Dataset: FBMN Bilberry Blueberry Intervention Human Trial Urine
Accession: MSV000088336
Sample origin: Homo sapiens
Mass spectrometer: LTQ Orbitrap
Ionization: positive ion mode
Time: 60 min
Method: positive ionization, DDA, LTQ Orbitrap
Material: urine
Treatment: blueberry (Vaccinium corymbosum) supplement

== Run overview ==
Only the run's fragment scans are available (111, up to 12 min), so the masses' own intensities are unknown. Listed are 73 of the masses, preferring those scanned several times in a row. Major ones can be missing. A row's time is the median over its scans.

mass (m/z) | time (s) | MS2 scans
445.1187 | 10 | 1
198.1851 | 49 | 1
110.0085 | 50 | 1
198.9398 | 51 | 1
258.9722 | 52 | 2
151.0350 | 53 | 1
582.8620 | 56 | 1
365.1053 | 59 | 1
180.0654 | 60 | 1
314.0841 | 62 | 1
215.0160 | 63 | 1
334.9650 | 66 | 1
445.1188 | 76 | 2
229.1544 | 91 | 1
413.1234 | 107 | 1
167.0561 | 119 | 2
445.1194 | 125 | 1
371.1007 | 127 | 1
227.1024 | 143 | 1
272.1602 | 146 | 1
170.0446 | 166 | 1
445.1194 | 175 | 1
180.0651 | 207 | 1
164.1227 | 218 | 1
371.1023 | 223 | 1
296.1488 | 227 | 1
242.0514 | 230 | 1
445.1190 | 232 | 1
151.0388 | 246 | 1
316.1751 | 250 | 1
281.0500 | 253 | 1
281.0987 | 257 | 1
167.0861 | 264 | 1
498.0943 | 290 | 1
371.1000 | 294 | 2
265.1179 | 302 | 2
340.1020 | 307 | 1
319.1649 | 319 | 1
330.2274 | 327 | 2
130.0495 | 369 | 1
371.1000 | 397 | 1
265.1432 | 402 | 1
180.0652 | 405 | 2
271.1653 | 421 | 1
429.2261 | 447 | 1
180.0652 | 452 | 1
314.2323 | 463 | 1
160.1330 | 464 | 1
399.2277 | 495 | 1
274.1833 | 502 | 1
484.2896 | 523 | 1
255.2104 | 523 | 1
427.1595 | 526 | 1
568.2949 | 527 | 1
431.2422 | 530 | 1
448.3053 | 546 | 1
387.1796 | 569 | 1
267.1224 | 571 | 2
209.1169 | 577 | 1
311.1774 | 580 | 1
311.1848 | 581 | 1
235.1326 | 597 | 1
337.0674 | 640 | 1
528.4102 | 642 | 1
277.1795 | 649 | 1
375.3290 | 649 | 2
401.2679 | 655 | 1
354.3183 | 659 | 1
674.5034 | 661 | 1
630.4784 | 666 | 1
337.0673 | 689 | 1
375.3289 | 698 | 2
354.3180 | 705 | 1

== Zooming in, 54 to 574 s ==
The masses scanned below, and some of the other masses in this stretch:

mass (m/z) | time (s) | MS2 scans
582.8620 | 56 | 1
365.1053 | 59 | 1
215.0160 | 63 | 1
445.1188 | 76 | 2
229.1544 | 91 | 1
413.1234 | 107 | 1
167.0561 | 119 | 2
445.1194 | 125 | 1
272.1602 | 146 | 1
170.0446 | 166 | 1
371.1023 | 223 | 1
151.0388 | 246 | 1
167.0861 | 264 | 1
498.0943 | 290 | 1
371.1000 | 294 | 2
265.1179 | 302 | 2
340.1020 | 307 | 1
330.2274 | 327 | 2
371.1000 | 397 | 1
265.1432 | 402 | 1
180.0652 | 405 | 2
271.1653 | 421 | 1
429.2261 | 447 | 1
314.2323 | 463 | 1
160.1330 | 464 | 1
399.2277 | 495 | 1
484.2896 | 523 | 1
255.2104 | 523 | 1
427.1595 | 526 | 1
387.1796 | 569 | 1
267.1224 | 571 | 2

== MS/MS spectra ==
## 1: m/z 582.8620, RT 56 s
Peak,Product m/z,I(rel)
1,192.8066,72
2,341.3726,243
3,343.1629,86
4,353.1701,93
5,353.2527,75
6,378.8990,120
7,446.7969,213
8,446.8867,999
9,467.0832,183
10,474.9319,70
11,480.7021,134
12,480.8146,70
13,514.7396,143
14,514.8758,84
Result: Reads as inorganic or metal-containing ion. Confidence 0.65.

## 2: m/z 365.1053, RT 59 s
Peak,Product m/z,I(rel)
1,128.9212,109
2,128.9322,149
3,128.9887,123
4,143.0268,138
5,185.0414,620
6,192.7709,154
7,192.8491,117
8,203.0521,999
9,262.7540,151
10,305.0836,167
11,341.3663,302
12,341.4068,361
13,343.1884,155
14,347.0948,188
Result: Composition C12H22NaO11+; not identified further. Confidence 0.98.
Fragment ions: 185.0414: C6H10NaO5+ | 203.0521: C6H12NaO6+ | 305.0836: C10H18NaO9+ (loss of C2H4O2) | 347.0948: C12H20NaO10+ (loss of H2O)

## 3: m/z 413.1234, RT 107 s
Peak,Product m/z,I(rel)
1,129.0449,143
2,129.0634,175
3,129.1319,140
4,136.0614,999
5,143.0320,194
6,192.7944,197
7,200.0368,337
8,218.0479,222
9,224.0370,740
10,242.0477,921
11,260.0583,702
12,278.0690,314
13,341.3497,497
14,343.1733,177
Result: C15H21N6O6S+; most likely C15H20N6O6S as [M+H]+. No structure assigned. Confidence 0.90. Likely class: 5'-deoxyribonucleosides.
Ranked candidates for C15H20N6O6S [M+H]+: 0.19 CC(=O)NC(CSCC1OC(n2cnc3c(N)ncnc32)C(O)C1O)C(=O)O (in silico) | 0.81 something else
Fragment ions: 136.0614: C5H6N5+ | 200.0368: C8H10NO3S+ | 218.0479: C8H12NO4S+ | 224.0370: C10H10NO3S+ | 242.0477: C10H12NO4S+ | 260.0583: C10H14NO5S+

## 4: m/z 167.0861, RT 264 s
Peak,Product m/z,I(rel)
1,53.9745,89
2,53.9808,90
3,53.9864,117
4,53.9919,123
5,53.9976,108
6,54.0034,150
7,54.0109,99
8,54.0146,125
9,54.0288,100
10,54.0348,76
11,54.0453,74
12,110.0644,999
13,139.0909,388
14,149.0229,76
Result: Mass differences fit CO to 139.0909.

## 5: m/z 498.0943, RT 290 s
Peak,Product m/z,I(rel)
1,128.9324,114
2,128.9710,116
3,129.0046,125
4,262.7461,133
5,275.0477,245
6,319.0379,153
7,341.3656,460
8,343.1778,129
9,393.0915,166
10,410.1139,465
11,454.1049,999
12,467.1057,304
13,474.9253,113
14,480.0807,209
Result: Mass differences fit CO2 to 454.1049.

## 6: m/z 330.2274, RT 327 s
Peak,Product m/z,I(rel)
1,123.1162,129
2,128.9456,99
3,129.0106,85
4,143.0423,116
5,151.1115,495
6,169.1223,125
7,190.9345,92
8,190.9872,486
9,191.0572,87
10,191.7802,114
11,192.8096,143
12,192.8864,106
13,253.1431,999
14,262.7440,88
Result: Composition C17H32NO5+; not identified further. Confidence 0.95.
Fragment ions: 123.1162: C9H15+ | 151.1115: C10H15O+ | 169.1223: C10H17O2+ | 253.1431: C14H21O4+

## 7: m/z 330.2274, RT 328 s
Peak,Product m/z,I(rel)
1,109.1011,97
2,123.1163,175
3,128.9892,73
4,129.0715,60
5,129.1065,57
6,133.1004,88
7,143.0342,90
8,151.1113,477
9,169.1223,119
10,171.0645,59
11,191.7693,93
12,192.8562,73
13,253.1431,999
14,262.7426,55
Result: Composition C17H32NO5+; not identified further. Confidence 1.00.
Fragment ions: 109.1011: C8H13+ | 123.1163: C9H15+ | 133.1004: C10H13+ | 151.1113: C10H15O+ | 169.1223: C10H17O2+ | 171.0645: C8H11O4+ | 253.1431: C14H21O4+

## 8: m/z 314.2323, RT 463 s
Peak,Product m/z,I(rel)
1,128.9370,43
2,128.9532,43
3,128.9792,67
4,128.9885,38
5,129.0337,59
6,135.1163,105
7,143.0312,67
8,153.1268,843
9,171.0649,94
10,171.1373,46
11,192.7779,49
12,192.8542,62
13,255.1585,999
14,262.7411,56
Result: Composition C17H32NO4+; not identified further. Confidence 1.00. Likely class: Fatty Acyls.
Fragment ions: 135.1163: C10H15+ | 153.1268: C10H17O+ | 171.0649: C8H11O4+ | 171.1373: C10H19O2+ | 255.1585: C14H23O4+ (loss of C3H9N)

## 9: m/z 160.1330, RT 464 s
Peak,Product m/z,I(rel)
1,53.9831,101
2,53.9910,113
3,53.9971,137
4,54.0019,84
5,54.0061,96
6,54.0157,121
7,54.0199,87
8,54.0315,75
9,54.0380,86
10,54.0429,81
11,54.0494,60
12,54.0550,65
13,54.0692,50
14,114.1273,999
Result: Composition C8H18NO2+; not identified further. Confidence 1.00.
Fragment ions: 114.1273: C7H16N+ (loss of CH2O2)

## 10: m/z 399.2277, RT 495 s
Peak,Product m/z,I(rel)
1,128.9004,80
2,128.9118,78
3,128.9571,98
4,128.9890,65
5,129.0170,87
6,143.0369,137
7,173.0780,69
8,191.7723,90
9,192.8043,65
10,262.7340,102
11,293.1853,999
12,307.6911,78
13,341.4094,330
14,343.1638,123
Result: C23H31N2O4+; most likely C23H30N2O4 as [M+H]+. No structure assigned. Confidence 0.84.
Fragment ions: 129.0170: C5H5O4+ | 293.1853: C16H25N2O3+ | 343.1638: C19H23N2O4+ (loss of C4H8)

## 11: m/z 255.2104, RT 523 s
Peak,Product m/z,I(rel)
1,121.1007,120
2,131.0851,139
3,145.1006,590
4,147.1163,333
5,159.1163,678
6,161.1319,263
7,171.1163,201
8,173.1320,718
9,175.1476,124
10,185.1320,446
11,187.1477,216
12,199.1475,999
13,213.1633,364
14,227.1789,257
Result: Composition C19H27+; not identified further. Possibly formed in the source. Confidence 1.00.
Fragment ions: 121.1007: C9H13+ | 131.0851: C10H11+ | 145.1006: C11H13+ | 147.1163: C11H15+ | 159.1163: C12H15+ (loss of C7H12) | 161.1319: C12H17+ (loss of C7H10) | 171.1163: C13H15+ (loss of C6H12) | 173.1320: C13H17+ (loss of C6H10) | 175.1476: C13H19+ (loss of C6H8) | 185.1320: C14H17+ (loss of C5H10) | 187.1477: C14H19+ (loss of C5H8) | 199.1475: C15H19+ (loss of C4H8) | 213.1633: C16H21+ (loss of C3H6) | 227.1789: C17H23+ (loss of C2H4)

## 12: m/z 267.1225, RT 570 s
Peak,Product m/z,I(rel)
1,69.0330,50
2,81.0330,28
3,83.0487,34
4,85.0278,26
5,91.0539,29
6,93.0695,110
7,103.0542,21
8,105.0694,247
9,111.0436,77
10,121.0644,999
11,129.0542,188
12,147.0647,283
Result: Composition C14H19O5+; not identified further. Confidence 0.99.
Fragment ions: 69.0330: C4H5O+ | 93.0695: C7H9+ | 105.0694: C8H9+ | 111.0436: C6H7O2+ | 121.0644: C8H9O+ | 147.0647: C6H11O4+

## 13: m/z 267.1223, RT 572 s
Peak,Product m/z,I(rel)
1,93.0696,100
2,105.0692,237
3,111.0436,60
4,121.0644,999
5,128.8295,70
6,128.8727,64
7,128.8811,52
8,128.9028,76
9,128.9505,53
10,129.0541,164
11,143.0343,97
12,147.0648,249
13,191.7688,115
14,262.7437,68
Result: Composition C14H19O5+; not identified further. Confidence 0.99.
Fragment ions: 93.0696: C7H9+ | 105.0692: C8H9+ | 111.0436: C6H7O2+ | 121.0644: C8H9O+ | 147.0648: C6H11O4+

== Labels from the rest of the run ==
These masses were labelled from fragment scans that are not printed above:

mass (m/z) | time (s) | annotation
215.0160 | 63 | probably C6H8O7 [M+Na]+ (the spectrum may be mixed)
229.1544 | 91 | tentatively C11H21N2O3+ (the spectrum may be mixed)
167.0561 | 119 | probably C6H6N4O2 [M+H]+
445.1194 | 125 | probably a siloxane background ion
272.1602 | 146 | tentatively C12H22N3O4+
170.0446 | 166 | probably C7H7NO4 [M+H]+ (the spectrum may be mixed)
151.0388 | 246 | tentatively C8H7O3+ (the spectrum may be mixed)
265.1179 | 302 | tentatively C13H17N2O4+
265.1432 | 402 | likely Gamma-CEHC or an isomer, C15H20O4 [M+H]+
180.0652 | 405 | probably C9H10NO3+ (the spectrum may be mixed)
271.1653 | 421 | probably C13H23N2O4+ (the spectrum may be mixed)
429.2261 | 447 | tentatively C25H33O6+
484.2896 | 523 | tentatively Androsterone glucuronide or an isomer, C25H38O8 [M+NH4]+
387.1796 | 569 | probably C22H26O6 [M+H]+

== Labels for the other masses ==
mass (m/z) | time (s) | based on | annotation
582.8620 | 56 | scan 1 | probably an inorganic or metal-containing ion
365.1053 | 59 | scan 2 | C12H22NaO11+
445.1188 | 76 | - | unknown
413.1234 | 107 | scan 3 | probably C15H20N6O6S [M+H]+
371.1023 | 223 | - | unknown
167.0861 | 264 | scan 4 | unknown
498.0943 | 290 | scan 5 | unknown
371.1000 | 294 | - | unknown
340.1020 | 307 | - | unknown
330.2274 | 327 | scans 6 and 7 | C17H32NO5+
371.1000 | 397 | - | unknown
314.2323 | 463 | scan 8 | C17H32NO4+
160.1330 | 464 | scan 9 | C8H18NO2+
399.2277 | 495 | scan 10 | probably C23H30N2O4 [M+H]+
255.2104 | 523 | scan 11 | C19H27+
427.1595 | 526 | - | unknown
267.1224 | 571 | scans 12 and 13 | C14H19O5+